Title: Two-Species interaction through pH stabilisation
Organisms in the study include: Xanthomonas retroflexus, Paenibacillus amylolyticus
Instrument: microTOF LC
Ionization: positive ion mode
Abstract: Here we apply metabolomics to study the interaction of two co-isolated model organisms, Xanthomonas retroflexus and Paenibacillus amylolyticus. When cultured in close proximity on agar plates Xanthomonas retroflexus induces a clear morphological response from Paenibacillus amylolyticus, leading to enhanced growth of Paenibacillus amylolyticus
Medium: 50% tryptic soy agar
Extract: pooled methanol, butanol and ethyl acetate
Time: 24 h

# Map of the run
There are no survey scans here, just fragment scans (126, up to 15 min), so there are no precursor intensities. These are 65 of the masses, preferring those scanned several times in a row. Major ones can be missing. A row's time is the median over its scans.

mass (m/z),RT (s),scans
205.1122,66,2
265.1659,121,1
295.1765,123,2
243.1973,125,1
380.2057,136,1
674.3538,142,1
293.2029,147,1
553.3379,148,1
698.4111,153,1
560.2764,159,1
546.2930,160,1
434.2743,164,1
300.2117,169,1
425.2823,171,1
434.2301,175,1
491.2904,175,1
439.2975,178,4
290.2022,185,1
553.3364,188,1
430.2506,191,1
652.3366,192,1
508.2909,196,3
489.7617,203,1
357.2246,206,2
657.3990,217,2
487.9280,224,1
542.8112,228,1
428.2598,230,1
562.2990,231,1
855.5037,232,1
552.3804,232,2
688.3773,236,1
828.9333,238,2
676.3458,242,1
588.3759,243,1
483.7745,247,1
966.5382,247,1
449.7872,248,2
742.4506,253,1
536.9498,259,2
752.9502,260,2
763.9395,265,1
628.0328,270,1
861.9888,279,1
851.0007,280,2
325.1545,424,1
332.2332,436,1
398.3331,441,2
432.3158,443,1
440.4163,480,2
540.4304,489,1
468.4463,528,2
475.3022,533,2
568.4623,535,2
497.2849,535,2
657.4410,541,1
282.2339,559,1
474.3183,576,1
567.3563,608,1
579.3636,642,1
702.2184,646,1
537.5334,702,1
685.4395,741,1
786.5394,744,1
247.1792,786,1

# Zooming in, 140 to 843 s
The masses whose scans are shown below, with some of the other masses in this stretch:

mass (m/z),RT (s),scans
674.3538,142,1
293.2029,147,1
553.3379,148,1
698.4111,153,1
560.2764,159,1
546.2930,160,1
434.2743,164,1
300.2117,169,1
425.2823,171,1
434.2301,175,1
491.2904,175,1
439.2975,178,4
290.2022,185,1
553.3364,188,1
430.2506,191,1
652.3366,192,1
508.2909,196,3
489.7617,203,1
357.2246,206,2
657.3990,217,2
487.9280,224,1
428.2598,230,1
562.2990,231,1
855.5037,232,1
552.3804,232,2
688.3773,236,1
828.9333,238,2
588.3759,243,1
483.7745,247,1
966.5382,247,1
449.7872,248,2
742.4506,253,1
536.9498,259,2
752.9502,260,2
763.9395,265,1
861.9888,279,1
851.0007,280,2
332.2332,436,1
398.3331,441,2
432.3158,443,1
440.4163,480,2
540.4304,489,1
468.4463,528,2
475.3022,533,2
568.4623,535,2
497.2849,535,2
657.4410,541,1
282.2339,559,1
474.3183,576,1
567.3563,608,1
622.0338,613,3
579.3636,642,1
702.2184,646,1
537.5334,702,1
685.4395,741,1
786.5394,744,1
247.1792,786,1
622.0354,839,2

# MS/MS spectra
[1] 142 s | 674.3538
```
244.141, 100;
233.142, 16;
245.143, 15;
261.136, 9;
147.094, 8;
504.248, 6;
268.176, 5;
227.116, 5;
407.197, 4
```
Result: Likely formula C32H47N7O9 ([M+H]+, ion C32H48N7O9+). A better scan would help confirm this.
Fragment ions: 147.094 C9H11N2+; 244.141 C9H18N5O3+
Candidates for C32H47N7O9 [M+H]+, with the chance of each: CC(N)C(=O)NC(C(=O)N1CCCC1C(=O)NC(Cc1ccc(O)cc1)C(=O)N1CCCC1C(=O)NC(CCC(N)=O)C(=O)O)C(C)C: 42%; none of these: 58%

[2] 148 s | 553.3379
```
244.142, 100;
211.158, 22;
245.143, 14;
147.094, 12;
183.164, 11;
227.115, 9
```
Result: Likely formula C26H44N6O7 ([M+H]+, ion C26H45N6O7+). A better scan would help confirm this.
Fragment ions: 147.094 C9H11N2+; 211.158 C10H19N4O+; 244.142 C9H18N5O3+
Candidates for C26H44N6O7 [M+H]+, with the chance of each: CC(C)CC(N)C(=O)N1CCCC1C(=O)NC(C(=O)N1CCCC1C(=O)NC(CCC(N)=O)C(=O)O)C(C)C: 41%; CCC(C)C(N)C(=O)N1CCCC1C(=O)NC(C(=O)N1CCCC1C(=O)NC(CCC(N)=O)C(=O)O)C(C)C (in silico): 3%; none of these: 56%

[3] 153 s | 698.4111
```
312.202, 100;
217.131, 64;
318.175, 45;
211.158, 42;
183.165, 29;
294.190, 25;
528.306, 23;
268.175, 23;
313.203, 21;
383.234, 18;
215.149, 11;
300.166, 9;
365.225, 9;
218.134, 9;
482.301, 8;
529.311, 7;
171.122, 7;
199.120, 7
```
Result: Likely formula C32H55N7O10 ([M+H]+, ion C32H56N7O10+). A better scan would help confirm this.
Fragment ions: 199.120 C8H15N4O2+; 217.131 C8H17N4O3+

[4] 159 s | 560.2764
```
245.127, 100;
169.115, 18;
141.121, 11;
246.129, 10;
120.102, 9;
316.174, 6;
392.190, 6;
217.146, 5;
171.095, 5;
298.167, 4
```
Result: Tentatively CC(N)C(=O)N1CCCC1C(=O)NC(Cc1ccccc1)C(=O)N1CCCC1C(=O)NC(CCC(=O)O)C(=O)O or a related isomer (C27H37N5O8, [M+H]+). A better scan would help confirm this.
Fragment ions: 120.102 C5H14NO2+; 245.127 C9H17N4O4+; 392.190 C24H26NO4+ loss of C3H12N4O4

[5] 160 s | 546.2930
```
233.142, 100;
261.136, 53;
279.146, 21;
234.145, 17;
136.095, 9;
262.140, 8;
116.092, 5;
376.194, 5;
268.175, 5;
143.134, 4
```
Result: Tentatively CC(N)C(=O)NC(C(=O)N1CCCC1C(=O)NC(Cc1ccc(O)cc1)C(=O)N1CCCC1C(=O)O)C(C)C or a related isomer (C27H39N5O7, [M+H]+). A better scan would help confirm this.
Fragment ions: 233.142 C12H17N4O+; 268.175 C11H26NO6+; 376.194 C24H26NO3+
Candidates for C27H39N5O7 [M+H]+, with the chance of each: CC(N)C(=O)NC(C(=O)N1CCCC1C(=O)NC(Cc1ccc(O)cc1)C(=O)N1CCCC1C(=O)O)C(C)C: 29%; none of these: 71%

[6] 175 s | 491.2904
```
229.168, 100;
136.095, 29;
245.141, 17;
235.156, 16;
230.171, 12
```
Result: Ion formula probably C25H39N4O6+. A better scan would help confirm this.
Fragment ions: 229.168 C10H21N4O2+

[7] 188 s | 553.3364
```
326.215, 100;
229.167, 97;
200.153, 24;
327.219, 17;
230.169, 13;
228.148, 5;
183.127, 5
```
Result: Likely formula C26H44N6O7 ([M+H]+, ion C26H45N6O7+). A better scan would help confirm this.
Fragment ions: 228.148 C9H18N5O2+; 229.167 C10H21N4O2+; 326.215 C21H28NO2+
Candidates for C26H44N6O7 [M+H]+, with the chance of each: CCC(C)C(NC(=O)C(N)CC(N)=O)C(=O)N1CCCC1C(=O)N1CCCC1C(=O)NC(CC(C)C)C(=O)O: 6%; CC(C)CC(NC(=O)C1CCCN1C(=O)C1CCCN1C(=O)C(NC(=O)C(N)CCC(N)=O)C(C)C)C(=O)O (in silico): 5%; CCC(C)C(NC(=O)C1CCCN1C(=O)C1CCCN1C(=O)C(NC(=O)C(N)CC(N)=O)C(C)CC)C(=O)O (in silico): 3%; none of these: 86%

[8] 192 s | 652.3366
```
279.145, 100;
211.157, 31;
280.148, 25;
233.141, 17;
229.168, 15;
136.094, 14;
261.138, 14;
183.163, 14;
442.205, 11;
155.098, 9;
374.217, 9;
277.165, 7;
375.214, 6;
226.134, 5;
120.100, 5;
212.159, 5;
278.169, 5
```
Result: Likely formula C34H45N5O8 ([M+H]+, ion C34H46N5O8+). A better scan would help confirm this.
Fragment ions: 211.157 C10H19N4O+; 229.168 C10H21N4O2+
Candidates for C34H45N5O8 [M+H]+, with the chance of each: CC(C)CC(N)C(=O)N1CCCC1C(=O)NC(Cc1ccc(O)cc1)C(=O)N1CCCC1C(=O)NC(Cc1ccc(O)cc1)C(=O)O: 17%; CCC(C)C(N)C(=O)N1CCCC1C(=O)NC(Cc1ccc(O)cc1)C(=O)N1CCCC1C(=O)NC(Cc1ccc(O)cc1)C(=O)O (in silico): 3%; none of these: 80%

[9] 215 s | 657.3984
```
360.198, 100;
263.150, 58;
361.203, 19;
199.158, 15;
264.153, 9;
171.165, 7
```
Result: Tentatively CC(C)C(N)C(=O)NC(C(=O)NC(C(=O)N1CCCC1C(=O)N1CCCC1C(=O)NC(Cc1ccccc1)C(=O)O)C(C)C)C(C)C or a related isomer (C34H52N6O7, [M+H]+). Class: Polypeptides. A better scan would help confirm this.
Fragment ions: 360.198 C24H26NO2+

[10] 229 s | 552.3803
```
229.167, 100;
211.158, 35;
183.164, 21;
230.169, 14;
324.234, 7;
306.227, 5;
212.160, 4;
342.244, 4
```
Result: Likely formula C28H49N5O6 ([M+H]+, ion C28H50N5O6+). A better scan would help confirm this.
Fragment ions: 211.158 C10H19N4O+; 229.167 C10H21N4O2+
Candidates for C28H49N5O6 [M+H]+, with the chance of each: CCC(C)C(N)C(=O)N1CCCC1C(=O)NC(C(=O)N1CCCC1C(=O)NC(C(=O)O)C(C)CC)C(C)CC (in silico): 13%; CC(C)CC(N)C(=O)N1CCCC1C(=O)NC(CC(C)C)C(=O)N1CCCC1C(=O)NC(CC(C)C)C(=O)O: 4%; none of these: 83%

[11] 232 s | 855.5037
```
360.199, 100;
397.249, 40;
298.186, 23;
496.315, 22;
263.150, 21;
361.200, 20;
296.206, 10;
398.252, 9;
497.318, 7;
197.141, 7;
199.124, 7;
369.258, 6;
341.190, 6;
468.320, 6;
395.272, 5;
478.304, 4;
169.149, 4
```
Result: Likely formula C43H66N8O10 ([M+H]+, ion C43H67N8O10+).
Fragment ions: 197.141 C9H17N4O+; 199.124 C13H15N2+
Candidates for C43H66N8O10 [M+H]+, with the chance of each: CC(C)C(NC(=O)C(NC(=O)C1CCCN1C(=O)C(N)C(C)O)C(C)C)C(=O)NC(C(=O)N1CCCC1C(=O)N1CCCC1C(=O)NC(Cc1ccccc1)C(=O)O)C(C)C: 16%; none of these: 84%

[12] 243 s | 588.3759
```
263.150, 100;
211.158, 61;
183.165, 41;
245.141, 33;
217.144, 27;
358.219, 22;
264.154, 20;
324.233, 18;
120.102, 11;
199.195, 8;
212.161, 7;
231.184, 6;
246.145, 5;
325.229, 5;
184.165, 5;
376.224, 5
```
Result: Tentatively CCC(C)C(NC(=O)C(NC(=O)C1CCCN1C(=O)C(N)Cc1ccccc1)C(C)CC)C(=O)NC(C(=O)O)C(C)C or a related isomer (C31H49N5O6, [M+H]+). A better scan would help confirm this.
Fragment ions: 120.102 C5H14NO2+; 211.158 C10H19N4O+; 231.184 C10H23N4O2+
Candidates for C31H49N5O6 [M+H]+, with the chance of each: CCC(C)C(NC(=O)C(NC(=O)C1CCCN1C(=O)C(N)Cc1ccccc1)C(C)CC)C(=O)NC(C(=O)O)C(C)C: 10%; none of these: 90%

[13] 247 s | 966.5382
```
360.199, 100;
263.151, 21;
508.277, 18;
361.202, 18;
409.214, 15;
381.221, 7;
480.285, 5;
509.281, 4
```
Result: Ion formula probably C48H72N9O12+. A better scan would help confirm this.

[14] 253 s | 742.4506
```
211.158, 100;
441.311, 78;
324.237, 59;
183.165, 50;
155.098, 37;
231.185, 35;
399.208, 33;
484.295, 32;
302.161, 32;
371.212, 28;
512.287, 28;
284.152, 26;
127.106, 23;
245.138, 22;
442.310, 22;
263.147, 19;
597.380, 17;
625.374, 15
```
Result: Tentatively CCC(C)C(NC(=O)C(NC(=O)C1CCCN1C(=O)C(Cc1ccccc1)NC(=O)C1CCCN1C(=O)CN)C(C)CC)C(=O)NC(C(=O)O)C(C)C or a related isomer (C38H59N7O8, [M+H]+). A better scan would help confirm this.
Fragment ions: 211.158 C10H19N4O+
Candidates for C38H59N7O8 [M+H]+, with the chance of each: CCC(C)C(NC(=O)C(NC(=O)C1CCCN1C(=O)C(Cc1ccccc1)NC(=O)C1CCCN1C(=O)CN)C(C)CC)C(=O)NC(C(=O)O)C(C)C: 30%; CCC(C)C(NC(=O)C1CCCN1C(=O)C(Cc1ccccc1)NC(=O)C1CCCN1C(=O)CN)C(=O)NC(CC(C)C)C(=O)NC(C(=O)O)C(C)C: 9%; none of these: 61%

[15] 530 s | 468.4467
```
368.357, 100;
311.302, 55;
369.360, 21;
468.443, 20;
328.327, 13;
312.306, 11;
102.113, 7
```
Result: Ion formula probably C29H58NO3+. A better scan would help confirm this.
Fragment ions: 328.327 C20H42NO2+ loss of C9H16O; 368.357 C23H46NO2+ loss of C6H12O; 468.443 C29H58NO3+ (precursor)
Candidates for C29H57NO3 [M+H]+, with the chance of each: CCCCCCCCCCCCCCCCCC(=O)OCCN1C(C)(C)CC(O)CC1(C)C: 47%; none of these: 53%

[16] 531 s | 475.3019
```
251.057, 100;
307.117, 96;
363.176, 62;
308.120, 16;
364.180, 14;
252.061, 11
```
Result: Composition C28H44O4P+; not identified further. A better scan would help confirm this. Much of the strong signal is not assigned to this ion.

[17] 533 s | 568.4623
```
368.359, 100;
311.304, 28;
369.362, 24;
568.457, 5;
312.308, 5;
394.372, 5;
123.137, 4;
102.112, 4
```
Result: Ion formula probably C33H62NO6+. A better scan would help confirm this.
Fragment ions: 368.359 C23H46NO2+; 394.372 C25H48NO2+ loss of C8H14O4; 568.457 C33H62NO6+ (precursor)
Candidates for C33H61NO6 [M+H]+, with the chance of each: CCCCCCCCCCCCCCCCCC(=O)OCCN1C(C)(C)CC(OC(=O)CCC(=O)O)CC1(C)C (in silico): 13%; none of these: 87%

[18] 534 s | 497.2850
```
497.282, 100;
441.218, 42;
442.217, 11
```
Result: [M+Na]+ of C28H43O4P; best candidate, uncertain: bis(2,4-ditert-butylphenyl) hydrogen phosphate, CC(C)(C)c1ccc(OP(=O)(O)Oc2ccc(C(C)(C)C)cc2C(C)(C)C)c(C(C)(C)C)c1. Another ion of the same compound would help confirm this.
Fragment ions: 441.218 C24H35NaO4P+ loss of C4H8; 497.282 C28H43NaO4P+ (precursor)

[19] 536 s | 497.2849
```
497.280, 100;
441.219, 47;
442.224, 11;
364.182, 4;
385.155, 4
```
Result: Likely formula C28H43O4P ([M+Na]+, ion C28H43NaO4P+). Another ion of the same compound would help confirm this.
Fragment ions: 385.155 C20H27NaO4P+ loss of C8H16; 441.219 C24H35NaO4P+ loss of C4H8; 497.280 C28H43NaO4P+ (precursor)

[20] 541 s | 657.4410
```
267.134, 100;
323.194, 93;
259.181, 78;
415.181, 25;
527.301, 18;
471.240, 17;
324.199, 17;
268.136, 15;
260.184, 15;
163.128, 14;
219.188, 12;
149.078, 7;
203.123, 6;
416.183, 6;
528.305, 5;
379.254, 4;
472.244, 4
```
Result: Ion formula probably C39H61O8+. A better scan would help confirm this. Much of the strong signal is not assigned to this ion.

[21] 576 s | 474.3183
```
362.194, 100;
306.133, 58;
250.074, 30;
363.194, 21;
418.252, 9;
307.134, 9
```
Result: Ion formula probably C28H45NO3P+. A better scan would help confirm this.
Fragment ions: 362.194 C20H29NO3P+ loss of C8H16; 418.252 C24H37NO3P+ loss of C4H8
Candidates for C28H44NO3P [M+H]+, with the chance of each: CC(C)(C)c1ccc(OP(N)(=O)Oc2ccc(C(C)(C)C)cc2C(C)(C)C)c(C(C)(C)C)c1 (in silico): 11%; none of these: 89%

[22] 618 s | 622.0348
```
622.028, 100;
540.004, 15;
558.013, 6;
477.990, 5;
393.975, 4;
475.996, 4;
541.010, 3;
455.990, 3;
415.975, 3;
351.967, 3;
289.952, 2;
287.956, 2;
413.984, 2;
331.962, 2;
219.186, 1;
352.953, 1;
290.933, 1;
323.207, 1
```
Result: Likely inorganic or metal-containing ion. A better scan would help confirm this.

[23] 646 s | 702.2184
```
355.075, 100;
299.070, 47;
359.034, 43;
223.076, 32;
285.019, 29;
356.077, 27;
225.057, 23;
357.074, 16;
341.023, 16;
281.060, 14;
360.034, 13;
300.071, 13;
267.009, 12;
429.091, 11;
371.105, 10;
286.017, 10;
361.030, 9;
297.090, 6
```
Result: Likely siloxane background ion. A better scan would help confirm this.

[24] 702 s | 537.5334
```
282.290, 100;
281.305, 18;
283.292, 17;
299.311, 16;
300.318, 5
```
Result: Ion formula probably C34H69N2O2+.

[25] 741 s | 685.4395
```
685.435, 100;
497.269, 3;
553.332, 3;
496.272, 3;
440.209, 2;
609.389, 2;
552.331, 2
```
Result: Ion formula probably C42H63NaO4P+. Another ion of the same compound would help confirm this.

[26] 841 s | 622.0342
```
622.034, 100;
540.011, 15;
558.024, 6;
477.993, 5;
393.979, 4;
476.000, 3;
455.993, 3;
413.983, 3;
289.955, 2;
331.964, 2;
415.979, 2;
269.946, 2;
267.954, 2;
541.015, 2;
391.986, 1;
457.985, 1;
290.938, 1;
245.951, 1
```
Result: Likely inorganic or metal-containing ion.

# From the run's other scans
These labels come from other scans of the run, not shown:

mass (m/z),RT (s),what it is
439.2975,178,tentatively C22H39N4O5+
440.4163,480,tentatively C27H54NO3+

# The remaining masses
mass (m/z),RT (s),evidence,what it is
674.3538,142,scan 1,probably C32H47N7O9 [M+H]+
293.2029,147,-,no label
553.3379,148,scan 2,probably C26H44N6O7 [M+H]+
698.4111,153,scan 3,probably C32H55N7O10 [M+H]+
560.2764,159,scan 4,"tentatively CC(N)C(=O)N1CCCC1C(=O)NC(Cc1ccccc1)C(=O)N1CCCC1C(=O)NC(CCC(=O)O)C(=O)O or an isomer, C27H37N5O8 [M+H]+"
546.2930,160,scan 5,"tentatively CC(N)C(=O)NC(C(=O)N1CCCC1C(=O)NC(Cc1ccc(O)cc1)C(=O)N1CCCC1C(=O)O)C(C)C or an isomer, C27H39N5O7 [M+H]+"
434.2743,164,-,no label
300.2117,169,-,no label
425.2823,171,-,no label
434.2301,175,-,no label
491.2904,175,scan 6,tentatively C25H39N4O6+
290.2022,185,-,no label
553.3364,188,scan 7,probably C26H44N6O7 [M+H]+
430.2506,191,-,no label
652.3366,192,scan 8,probably C34H45N5O8 [M+H]+
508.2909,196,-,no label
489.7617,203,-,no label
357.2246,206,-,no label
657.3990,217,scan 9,"tentatively CC(C)C(N)C(=O)NC(C(=O)NC(C(=O)N1CCCC1C(=O)N1CCCC1C(=O)NC(Cc1ccccc1)C(=O)O)C(C)C)C(C)C or an isomer, C34H52N6O7 [M+H]+"
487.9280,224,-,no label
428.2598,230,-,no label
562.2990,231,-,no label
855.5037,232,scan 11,probably C43H66N8O10 [M+H]+
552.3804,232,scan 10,probably C28H49N5O6 [M+H]+
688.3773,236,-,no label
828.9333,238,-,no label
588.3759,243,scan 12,"tentatively CCC(C)C(NC(=O)C(NC(=O)C1CCCN1C(=O)C(N)Cc1ccccc1)C(C)CC)C(=O)NC(C(=O)O)C(C)C or an isomer, C31H49N5O6 [M+H]+"
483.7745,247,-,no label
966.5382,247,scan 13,tentatively C48H72N9O12+
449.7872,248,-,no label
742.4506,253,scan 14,"tentatively CCC(C)C(NC(=O)C(NC(=O)C1CCCN1C(=O)C(Cc1ccccc1)NC(=O)C1CCCN1C(=O)CN)C(C)CC)C(=O)NC(C(=O)O)C(C)C or an isomer, C38H59N7O8 [M+H]+"
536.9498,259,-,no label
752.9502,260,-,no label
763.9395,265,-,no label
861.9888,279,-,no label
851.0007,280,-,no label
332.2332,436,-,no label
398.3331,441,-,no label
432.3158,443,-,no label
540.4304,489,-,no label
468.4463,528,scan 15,tentatively C29H58NO3+
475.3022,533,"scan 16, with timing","probably [M+H]+ of the molecule that gives 497.2849 (C28H43O4P), usually a lab contaminant"
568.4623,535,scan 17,tentatively C33H62NO6+
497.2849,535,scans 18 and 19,"tentatively bis(2,4-ditert-butylphenyl) hydrogen phosphate, C28H43O4P [M+Na]+, usually a lab contaminant"
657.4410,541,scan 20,tentatively C39H61O8+ (the spectrum may be mixed)
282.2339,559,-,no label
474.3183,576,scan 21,tentatively C28H45NO3P+
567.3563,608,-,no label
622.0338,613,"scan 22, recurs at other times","probably an inorganic or metal-containing ion (perhaps background, or a peak's tail)"
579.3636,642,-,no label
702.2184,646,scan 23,probably a siloxane background ion
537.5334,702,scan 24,tentatively C34H69N2O2+
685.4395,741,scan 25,tentatively C42H63NaO4P+
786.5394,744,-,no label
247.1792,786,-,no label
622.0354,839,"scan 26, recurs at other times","probably an inorganic or metal-containing ion (perhaps background, or a peak's tail)"

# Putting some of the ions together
- At 535 s, 2 masses probably come from one molecule, tentatively bis(2,4-ditert-butylphenyl) hydrogen phosphate (C28H43O4P), usually a lab contaminant: 497.2849 [M+Na]+ and 475.3022 [M+H]+.